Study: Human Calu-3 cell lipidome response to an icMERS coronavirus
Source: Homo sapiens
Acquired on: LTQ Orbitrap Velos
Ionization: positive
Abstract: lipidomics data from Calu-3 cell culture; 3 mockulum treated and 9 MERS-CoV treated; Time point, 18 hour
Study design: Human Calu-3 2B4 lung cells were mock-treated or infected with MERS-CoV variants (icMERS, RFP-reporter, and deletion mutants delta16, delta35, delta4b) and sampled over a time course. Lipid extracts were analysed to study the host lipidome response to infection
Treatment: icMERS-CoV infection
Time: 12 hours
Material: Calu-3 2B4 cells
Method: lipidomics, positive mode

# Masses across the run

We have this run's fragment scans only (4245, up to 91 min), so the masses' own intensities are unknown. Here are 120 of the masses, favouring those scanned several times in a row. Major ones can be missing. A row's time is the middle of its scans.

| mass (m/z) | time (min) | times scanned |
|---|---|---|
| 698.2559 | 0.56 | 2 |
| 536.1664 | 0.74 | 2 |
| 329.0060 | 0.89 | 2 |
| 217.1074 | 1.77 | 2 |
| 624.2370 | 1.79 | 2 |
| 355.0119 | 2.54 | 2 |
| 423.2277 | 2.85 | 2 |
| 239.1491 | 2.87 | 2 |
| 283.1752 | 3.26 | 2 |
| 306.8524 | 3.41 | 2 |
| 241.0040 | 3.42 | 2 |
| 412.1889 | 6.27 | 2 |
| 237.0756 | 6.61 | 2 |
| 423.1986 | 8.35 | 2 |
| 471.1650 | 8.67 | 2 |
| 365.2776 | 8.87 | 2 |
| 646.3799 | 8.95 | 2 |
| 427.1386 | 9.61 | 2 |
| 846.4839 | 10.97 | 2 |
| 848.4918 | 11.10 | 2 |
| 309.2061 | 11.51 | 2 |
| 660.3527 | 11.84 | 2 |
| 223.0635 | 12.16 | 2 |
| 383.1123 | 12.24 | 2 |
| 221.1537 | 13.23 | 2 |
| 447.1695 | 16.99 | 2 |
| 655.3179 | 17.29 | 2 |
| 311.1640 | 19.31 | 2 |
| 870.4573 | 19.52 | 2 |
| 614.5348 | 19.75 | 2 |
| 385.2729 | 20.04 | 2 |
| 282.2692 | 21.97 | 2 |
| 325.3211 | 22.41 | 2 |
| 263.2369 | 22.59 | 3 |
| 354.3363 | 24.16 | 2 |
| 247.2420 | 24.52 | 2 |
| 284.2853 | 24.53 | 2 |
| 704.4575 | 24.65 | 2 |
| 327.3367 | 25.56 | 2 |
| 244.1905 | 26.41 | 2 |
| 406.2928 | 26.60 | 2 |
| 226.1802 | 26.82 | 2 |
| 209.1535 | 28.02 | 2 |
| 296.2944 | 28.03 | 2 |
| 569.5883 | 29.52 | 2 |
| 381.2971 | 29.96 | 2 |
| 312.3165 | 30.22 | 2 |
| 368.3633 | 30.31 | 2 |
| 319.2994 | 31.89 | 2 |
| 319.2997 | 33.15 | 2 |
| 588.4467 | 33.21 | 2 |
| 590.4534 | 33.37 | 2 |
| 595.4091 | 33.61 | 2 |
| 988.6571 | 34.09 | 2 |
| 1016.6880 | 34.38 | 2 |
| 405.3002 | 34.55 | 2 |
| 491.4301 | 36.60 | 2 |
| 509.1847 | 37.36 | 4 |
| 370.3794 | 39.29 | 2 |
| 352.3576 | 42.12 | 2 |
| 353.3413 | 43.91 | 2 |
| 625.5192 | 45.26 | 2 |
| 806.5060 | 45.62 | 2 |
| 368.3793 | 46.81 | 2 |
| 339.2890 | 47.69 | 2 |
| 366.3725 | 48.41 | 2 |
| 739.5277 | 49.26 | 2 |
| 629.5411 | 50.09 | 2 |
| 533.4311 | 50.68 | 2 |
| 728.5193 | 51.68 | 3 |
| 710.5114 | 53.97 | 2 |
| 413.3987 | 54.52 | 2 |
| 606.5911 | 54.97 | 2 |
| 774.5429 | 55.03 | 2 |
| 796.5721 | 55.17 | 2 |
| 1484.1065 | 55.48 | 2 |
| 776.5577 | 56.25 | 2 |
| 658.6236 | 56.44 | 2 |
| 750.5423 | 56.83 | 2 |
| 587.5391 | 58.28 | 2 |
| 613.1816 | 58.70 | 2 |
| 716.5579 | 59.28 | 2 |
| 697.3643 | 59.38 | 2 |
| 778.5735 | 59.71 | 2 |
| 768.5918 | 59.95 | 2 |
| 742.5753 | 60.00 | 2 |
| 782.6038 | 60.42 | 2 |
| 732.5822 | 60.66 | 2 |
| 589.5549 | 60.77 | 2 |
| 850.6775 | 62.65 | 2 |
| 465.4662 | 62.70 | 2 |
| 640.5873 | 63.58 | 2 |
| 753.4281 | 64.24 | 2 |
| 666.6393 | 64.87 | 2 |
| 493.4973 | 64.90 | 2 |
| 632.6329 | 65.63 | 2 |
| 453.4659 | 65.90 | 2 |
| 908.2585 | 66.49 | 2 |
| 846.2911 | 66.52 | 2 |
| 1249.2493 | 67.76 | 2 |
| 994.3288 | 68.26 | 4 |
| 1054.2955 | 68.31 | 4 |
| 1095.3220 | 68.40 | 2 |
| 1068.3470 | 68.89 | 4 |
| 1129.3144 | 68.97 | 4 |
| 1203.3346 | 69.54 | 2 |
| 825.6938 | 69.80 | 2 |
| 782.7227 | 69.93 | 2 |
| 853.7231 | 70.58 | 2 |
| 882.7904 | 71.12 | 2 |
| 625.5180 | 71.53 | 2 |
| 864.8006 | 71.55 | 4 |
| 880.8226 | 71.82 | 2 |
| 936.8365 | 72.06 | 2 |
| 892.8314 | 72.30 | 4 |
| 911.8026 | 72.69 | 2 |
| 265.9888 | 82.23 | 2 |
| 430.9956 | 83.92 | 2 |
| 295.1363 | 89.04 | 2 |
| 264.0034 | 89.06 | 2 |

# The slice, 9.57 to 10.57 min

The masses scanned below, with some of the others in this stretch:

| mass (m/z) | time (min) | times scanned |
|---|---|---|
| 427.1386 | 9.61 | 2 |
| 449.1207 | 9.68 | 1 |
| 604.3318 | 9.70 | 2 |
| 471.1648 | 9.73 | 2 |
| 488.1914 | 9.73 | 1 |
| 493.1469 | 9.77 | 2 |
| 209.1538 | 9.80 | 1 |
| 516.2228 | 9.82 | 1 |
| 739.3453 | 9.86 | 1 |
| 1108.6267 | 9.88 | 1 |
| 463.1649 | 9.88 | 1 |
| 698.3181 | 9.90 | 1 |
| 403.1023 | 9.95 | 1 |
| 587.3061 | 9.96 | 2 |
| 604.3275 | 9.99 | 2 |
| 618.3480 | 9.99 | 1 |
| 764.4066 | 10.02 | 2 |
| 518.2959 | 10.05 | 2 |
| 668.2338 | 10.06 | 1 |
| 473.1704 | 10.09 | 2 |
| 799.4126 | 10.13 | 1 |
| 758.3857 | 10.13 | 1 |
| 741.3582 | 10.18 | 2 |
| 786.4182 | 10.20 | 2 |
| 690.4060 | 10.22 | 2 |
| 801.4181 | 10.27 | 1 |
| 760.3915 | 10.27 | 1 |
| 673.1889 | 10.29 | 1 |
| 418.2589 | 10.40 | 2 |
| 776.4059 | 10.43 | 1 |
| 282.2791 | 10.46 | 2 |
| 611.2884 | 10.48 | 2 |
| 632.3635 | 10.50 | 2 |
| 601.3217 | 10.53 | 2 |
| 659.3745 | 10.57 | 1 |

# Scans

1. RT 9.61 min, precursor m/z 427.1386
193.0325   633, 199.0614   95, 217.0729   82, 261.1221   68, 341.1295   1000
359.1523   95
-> Best ion formula, uncertain: C23H23O8+. A better scan would help confirm this.

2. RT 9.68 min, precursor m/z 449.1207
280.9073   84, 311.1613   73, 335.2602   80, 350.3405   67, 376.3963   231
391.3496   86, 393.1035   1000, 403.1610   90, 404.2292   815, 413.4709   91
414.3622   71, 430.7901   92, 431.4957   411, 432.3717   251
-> Best ion formula, uncertain: C23H22NaO8+. This ion alone may not settle the call.

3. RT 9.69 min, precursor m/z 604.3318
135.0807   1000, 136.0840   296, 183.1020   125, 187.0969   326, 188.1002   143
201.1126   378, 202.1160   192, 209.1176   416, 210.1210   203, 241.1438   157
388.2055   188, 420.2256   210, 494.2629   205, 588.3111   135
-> Fragments with one fitting formula: 135.0807 C9H11O+. Formula: undetermined. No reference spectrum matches.

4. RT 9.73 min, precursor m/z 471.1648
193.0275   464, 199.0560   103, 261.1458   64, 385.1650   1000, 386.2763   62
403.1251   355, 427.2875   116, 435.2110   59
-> Composition C25H27O9+; not identified further. This ion alone may not settle the call.

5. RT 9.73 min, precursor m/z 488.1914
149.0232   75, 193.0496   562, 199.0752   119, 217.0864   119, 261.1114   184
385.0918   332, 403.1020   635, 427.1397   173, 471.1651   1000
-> C25H30NO9+; most likely C25H26O9 as [M+NH4]+. No structure assigned. Confidence 0.92.
Annotated peaks: 149.0232: C8H5O3+; 193.0496: C10H9O4+; 199.0752: C13H11O2+; 217.0864: C13H13O3+; 261.1114: C15H17O4+; 385.0918: C20H17O8+; 403.1020: C20H19O9+; 427.1397: C23H23O8+; 471.1651: C25H27O9+

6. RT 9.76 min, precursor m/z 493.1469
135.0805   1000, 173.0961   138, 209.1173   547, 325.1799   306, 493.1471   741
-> Comes out with scan 5, and the two masses fit one molecule, C25H26O9, as [M+NH4]+ there and [M+Na]+ here. That would make the ion C25H26NaO9+.
Annotated peaks: 135.0805: C9H11O+; 173.0961: C12H13O+; 209.1173: C12H17O3+; 325.1799: C21H25O3+; 493.1471: C25H26NaO9+ (precursor)

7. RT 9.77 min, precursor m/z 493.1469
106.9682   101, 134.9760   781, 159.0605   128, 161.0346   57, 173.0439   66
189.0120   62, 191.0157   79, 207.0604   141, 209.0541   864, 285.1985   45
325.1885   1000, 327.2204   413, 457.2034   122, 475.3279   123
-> Elutes with scan 5, and together they fit one molecule, C25H26O9, as [M+NH4]+ there and [M+Na]+ here. The ion is then C25H26NaO9+.

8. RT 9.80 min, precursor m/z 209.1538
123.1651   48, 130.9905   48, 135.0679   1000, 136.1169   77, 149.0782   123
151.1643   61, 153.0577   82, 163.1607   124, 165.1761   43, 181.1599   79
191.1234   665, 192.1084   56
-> Composition C13H21O2+; not identified further. A better scan would help confirm this. Some main peaks are unassigned, so the spectrum may be mixed.

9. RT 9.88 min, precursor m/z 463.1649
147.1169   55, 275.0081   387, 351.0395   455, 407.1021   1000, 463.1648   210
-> Precursor loses C4H8 to 407.1021. Fragments with one fitting formula: 147.1169 C11H15+. Tentative formulas, best first: C20H33O8P2+, score 0.15. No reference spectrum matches.

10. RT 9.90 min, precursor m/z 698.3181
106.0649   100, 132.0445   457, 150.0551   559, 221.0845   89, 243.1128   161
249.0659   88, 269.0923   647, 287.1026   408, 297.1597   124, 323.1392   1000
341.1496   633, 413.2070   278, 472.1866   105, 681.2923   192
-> Precursor loses NH3 to 681.2923. Fragments with one fitting formula: 106.0649 C7H8N+. Formula: undetermined. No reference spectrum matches.

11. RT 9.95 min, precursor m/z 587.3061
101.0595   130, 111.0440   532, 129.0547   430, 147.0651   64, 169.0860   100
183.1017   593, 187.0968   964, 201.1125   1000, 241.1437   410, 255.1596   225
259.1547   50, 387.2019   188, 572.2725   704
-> Best ion formula, uncertain: C29H47O12+. Confidence 0.51.
Annotated peaks: 101.0595: C5H9O2+; 111.0440: C6H7O2+; 129.0547: C6H9O3+; 147.0651: C6H11O4+; 169.0860: C9H13O3+; 183.1017: C10H15O3+; 187.0968: C9H15O4+; 201.1125: C10H17O4+; 241.1437: C13H21O4+; 255.1596: C14H23O4+; 259.1547: C13H23O5+; 387.2019: C19H31O8+

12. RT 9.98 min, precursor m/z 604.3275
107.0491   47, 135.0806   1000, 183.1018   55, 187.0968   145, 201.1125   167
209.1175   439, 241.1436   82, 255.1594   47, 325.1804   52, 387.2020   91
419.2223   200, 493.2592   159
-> C36H46NO7+; most likely C36H42O7 as [M+NH4]+. No structure assigned. Confidence 0.74.
Annotated peaks: 107.0491: C7H7O+; 135.0806: C9H11O+; 183.1018: C10H15O3+; 187.0968: C9H15O4+; 201.1125: C10H17O4+; 209.1175: C12H17O3+; 241.1436: C13H21O4+; 255.1594: C14H23O4+; 325.1804: C21H25O3+; 419.2223: C27H31O4+; 493.2592: C30H37O6+
Ranked candidates for C36H42O7 [M+NH4]+: 0.55 CC(C)(c1ccc(O)cc1)c1ccc(OCC(O)COc2ccc(C(C)(C)c3ccc(OCC(O)CO)cc3)cc2)cc1; 0.45 something else

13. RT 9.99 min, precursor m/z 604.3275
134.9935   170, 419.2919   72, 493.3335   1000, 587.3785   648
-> Best ion formula, uncertain: C36H46NO7+. A better scan would help confirm this. Confidence 0.73.

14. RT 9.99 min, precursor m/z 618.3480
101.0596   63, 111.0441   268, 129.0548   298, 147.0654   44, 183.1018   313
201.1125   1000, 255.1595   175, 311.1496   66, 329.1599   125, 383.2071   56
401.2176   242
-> Tentatively (AA-BD)3 cyclic, O=C1CCCCC(=O)OCCCCOC(=O)CCCCC(=O)OCCCCOC(=O)CCCCC(=O)OCCCCO1 (C30H48O12, [M+NH4]+). Confidence 0.67. Class: Carboxylic acids and derivatives.
Annotated peaks: 101.0596: C5H9O2+; 111.0441: C6H7O2+; 129.0548: C6H9O3+; 147.0654: C6H11O4+; 183.1018: C10H15O3+; 201.1125: C10H17O4+; 255.1595: C14H23O4+; 311.1496: C16H23O6+; 329.1599: C16H25O7+; 383.2071: C20H31O7+; 401.2176: C20H33O8+
Ranked candidates for C30H48O12 [M+NH4]+: 0.67 (AA-BD)3 cyclic, O=C1CCCCC(=O)OCCCCOC(=O)CCCCC(=O)OCCCCOC(=O)CCCCC(=O)OCCCCO1; 0.33 something else

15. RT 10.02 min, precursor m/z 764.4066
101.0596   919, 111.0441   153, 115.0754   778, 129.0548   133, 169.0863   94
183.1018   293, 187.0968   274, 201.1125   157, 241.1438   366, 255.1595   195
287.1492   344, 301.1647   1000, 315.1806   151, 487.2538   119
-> Best ion formula, uncertain: C36H62NO16+. Confidence 0.69.
Annotated peaks: 101.0596: C5H9O2+; 111.0441: C6H7O2+; 115.0754: C6H11O2+; 129.0548: C6H9O3+; 169.0863: C9H13O3+; 183.1018: C10H15O3+; 187.0968: C9H15O4+; 201.1125: C10H17O4+; 241.1438: C13H21O4+; 255.1595: C14H23O4+; 287.1492: C14H23O6+; 301.1647: C15H25O6+; 315.1806: C16H27O6+; 487.2538: C24H39O10+

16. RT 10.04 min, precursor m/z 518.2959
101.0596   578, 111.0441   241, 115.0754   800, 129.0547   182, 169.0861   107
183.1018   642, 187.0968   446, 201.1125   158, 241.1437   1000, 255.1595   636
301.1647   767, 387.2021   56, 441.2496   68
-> C25H44NO10+; most likely C25H40O10 as [M+NH4]+. No structure assigned. Confidence 0.73.
Annotated peaks: 101.0596: C5H9O2+; 111.0441: C6H7O2+; 115.0754: C6H11O2+; 129.0547: C6H9O3+; 169.0861: C9H13O3+; 183.1018: C10H15O3+; 187.0968: C9H15O4+; 201.1125: C10H17O4+; 241.1437: C13H21O4+; 255.1595: C14H23O4+; 301.1647: C15H25O6+; 387.2021: C19H31O8+; 441.2496: C23H37O8+

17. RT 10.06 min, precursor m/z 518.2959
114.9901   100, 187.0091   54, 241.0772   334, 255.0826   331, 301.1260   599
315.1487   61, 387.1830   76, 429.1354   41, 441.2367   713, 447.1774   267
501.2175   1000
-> Best ion formula, uncertain: C25H44NO10+. A better scan would help confirm this.

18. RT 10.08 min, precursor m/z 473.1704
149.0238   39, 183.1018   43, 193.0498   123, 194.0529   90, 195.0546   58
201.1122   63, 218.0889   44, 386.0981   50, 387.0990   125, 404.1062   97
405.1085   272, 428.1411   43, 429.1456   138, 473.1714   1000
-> Precursor loses C5H8 to 405.1085. Formula: undetermined. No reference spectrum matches.

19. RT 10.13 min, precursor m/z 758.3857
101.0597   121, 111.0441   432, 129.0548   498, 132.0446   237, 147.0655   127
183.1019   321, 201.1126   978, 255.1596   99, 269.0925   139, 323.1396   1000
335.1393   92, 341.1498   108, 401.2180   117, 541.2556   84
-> Fragments with one fitting formula: 147.0655 C6H11O4+, 129.0548 C6H9O3+, 111.0441 C6H7O2+, 101.0597 C5H9O2+. Tentative formulas, best first: C39H56N3O12+, score 0.42. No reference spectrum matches.

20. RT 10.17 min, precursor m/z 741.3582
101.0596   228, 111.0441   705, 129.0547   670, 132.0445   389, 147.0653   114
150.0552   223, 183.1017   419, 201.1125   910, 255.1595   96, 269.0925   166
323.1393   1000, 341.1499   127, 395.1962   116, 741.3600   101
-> Fragments with one fitting formula: 147.0653 C6H11O4+, 129.0547 C6H9O3+, 111.0441 C6H7O2+, 101.0596 C5H9O2+. Tentative formulas, best first: C39H53N2O12+, score 0.19. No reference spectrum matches.

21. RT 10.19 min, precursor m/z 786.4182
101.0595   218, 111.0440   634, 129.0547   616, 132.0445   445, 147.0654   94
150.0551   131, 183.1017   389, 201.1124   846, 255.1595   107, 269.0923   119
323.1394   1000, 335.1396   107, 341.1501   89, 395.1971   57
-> Fragments with one fitting formula: 147.0654 C6H11O4+, 129.0547 C6H9O3+, 111.0440 C6H7O2+, 101.0595 C5H9O2+. Formula: undetermined. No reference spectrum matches.

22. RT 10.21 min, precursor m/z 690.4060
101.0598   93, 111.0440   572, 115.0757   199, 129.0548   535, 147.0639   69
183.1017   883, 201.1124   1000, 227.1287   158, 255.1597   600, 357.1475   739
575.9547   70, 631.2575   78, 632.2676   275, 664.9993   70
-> Tentative formulas, best first: C34H60NO13+, score 0.51. The first would be C34H56O13 as [M+NH4]+. Under C34H60NO13+: fragments: 357.1475 C24H21O3+, 255.1597 C14H23O4+, 227.1287 C12H19O4+, 201.1124 C10H17O4+, 183.1017 C10H15O3+, 129.0548 C6H9O3+, 115.0757 C6H11O2+, 111.0440 C6H7O2+, 101.0598 C5H9O2+. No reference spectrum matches.

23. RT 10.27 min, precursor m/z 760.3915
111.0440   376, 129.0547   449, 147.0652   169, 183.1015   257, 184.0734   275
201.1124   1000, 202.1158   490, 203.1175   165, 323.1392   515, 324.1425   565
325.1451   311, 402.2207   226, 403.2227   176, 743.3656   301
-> Precursor loses NH3 to 743.3656. Fragments with one fitting formula: 147.0652 C6H11O4+, 129.0547 C6H9O3+, 111.0440 C6H7O2+. Formula: undetermined. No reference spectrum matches.

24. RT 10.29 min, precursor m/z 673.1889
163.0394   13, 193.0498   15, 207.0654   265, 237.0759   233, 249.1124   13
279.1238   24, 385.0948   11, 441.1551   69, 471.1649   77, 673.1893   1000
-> Tentative formulas, best first: C34H34NaO13+, score 0.54. The first would be C34H34O13 as [M+Na]+. Under C34H34NaO13+: assigned product ions: 471.1649 C25H27O9+, 441.1551 C24H25O8+, 385.0948 C11H22NaO13+, 279.1238 C15H19O5+, 249.1124 C14H17O4+, 237.0759 C12H13O5+, 207.0654 C11H11O4+, 193.0498 C10H9O4+, 163.0394 C9H7O3+. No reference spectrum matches.

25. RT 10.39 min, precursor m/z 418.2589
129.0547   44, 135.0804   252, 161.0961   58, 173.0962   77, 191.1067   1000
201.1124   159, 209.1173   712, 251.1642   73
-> Composition C24H36NO5+; not identified further. Confidence 0.96. Class: Benzene and substituted derivatives.
Annotated peaks: 129.0547: C6H9O3+; 135.0804: C9H11O+; 161.0961: C11H13O+; 173.0962: C12H13O+; 191.1067: C12H15O2+; 201.1124: C10H17O4+; 209.1173: C12H17O3+; 251.1642: C15H23O3+

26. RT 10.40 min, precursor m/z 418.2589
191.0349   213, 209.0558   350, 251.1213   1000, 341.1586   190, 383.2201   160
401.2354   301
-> Composition C24H36NO5+; not identified further. A better scan would help confirm this. Some main peaks are unassigned, so the spectrum may be mixed.

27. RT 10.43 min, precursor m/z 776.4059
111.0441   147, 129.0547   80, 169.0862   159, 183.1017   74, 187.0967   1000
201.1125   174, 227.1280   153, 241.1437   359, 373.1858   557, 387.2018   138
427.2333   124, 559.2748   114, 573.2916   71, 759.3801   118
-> C37H62NO16+; most likely C37H58O16 as [M+NH4]+. No structure assigned. Confidence 0.98.
Annotated peaks: 111.0441: C6H7O2+; 129.0547: C6H9O3+; 169.0862: C9H13O3+; 183.1017: C10H15O3+; 187.0967: C9H15O4+; 201.1125: C10H17O4+; 227.1280: C12H19O4+; 241.1437: C13H21O4+; 373.1858: C18H29O8+; 387.2018: C19H31O8+; 427.2333: C22H35O8+; 559.2748: C27H43O12+; 573.2916: C28H45O12+; 759.3801: C37H59O16+

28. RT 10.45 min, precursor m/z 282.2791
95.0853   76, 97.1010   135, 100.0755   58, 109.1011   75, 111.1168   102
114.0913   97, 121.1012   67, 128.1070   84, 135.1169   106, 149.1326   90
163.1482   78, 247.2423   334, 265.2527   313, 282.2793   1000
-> FA 18:1 amide, C18H35NO, [M+H]+ (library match). (fatty acid amide).
Annotated peaks: 95.0853: C7H11+; 97.1010: C7H13+; 100.0755: C5H10NO+; 109.1011: C8H13+; 111.1168: C8H15+; 114.0913: C6H12NO+; 121.1012: C9H13+; 128.1070: C7H14NO+; 135.1169: C10H15+; 149.1326: C11H17+; 247.2423: C18H31+; 265.2527: C18H33O+; 282.2793: C18H36NO+ (precursor)

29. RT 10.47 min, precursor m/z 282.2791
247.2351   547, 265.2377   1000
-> Composition C18H36NO+; not identified further. A better scan would help confirm this.

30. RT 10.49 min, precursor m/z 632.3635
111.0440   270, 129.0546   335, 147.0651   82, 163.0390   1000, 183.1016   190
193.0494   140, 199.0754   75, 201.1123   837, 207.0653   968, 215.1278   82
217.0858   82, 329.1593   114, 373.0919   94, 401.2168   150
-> Fragments with one fitting formula: 129.0546 C6H9O3+, 111.0440 C6H7O2+. Formula: undetermined. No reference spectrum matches.

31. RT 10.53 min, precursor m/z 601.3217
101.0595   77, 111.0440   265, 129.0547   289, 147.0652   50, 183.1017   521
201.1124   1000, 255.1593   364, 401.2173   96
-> [M+H]+ of C30H48O12, probably (AA-BD)3 cyclic, O=C1CCCCC(=O)OCCCCOC(=O)CCCCC(=O)OCCCCOC(=O)CCCCC(=O)OCCCCO1. Confidence 0.81. Class: Carboxylic acids and derivatives.
Annotated peaks: 101.0595: C5H9O2+; 111.0440: C6H7O2+; 129.0547: C6H9O3+; 147.0652: C6H11O4+; 183.1017: C10H15O3+; 201.1124: C10H17O4+; 255.1593: C14H23O4+; 401.2173: C20H33O8+
Ranked candidates for C30H48O12 [M+H]+: 0.81 (AA-BD)3 cyclic, O=C1CCCCC(=O)OCCCCOC(=O)CCCCC(=O)OCCCCOC(=O)CCCCC(=O)OCCCCO1; 0.19 something else

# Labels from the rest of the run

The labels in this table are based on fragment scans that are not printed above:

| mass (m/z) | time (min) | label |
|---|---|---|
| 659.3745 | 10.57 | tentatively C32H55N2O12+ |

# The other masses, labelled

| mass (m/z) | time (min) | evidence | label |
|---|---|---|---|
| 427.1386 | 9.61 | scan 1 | tentatively C23H23O8+ |
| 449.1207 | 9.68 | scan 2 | tentatively C23H22NaO8+ |
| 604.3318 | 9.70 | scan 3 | unknown |
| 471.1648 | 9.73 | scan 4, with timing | probably [M+H]+ of the molecule that gives 488.1914 (C25H26O9) |
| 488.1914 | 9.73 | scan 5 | probably C25H26O9 [M+NH4]+ |
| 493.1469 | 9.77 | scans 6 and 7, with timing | probably [M+Na]+ of the molecule that gives 488.1914 (C25H26O9) |
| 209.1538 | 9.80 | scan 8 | probably C13H21O2+ (the spectrum may be mixed) |
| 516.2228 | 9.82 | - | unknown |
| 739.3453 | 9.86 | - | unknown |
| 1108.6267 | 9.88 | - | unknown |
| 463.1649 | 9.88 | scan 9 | unknown |
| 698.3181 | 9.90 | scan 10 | unknown |
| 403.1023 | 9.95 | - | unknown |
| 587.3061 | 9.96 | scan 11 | tentatively C29H47O12+ |
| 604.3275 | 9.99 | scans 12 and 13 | probably C36H42O7 [M+NH4]+ |
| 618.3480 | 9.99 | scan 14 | tentatively (AA-BD)3 cyclic, C30H48O12 [M+NH4]+, usually a lab contaminant |
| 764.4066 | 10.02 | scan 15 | tentatively C36H62NO16+ |
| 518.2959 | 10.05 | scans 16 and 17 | probably C25H40O10 [M+NH4]+ |
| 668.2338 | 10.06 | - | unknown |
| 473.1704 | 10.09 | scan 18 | unknown |
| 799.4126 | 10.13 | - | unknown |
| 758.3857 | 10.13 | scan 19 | unknown |
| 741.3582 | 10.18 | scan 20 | unknown |
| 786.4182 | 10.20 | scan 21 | unknown |
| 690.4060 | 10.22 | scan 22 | unknown |
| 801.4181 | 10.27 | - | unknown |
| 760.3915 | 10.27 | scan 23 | unknown |
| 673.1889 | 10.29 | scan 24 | unknown |
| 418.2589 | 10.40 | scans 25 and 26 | C24H36NO5+ |
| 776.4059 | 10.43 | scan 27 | probably C37H58O16 [M+NH4]+ |
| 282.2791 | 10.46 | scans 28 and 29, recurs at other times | putatively FA 18:1 amide, C18H35NO [M+H]+, usually a lab contaminant (perhaps background, or a peak's tail) |
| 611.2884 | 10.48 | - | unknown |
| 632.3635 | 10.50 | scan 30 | unknown |
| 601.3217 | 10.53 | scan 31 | likely (AA-BD)3 cyclic, C30H48O12 [M+H]+, usually a lab contaminant |

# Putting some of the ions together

- At 9.73 min, 3 masses probably come from one molecule, C25H26O9: 488.1914 [M+NH4]+, 471.1648 [M+H]+ and 493.1469 [M+Na]+.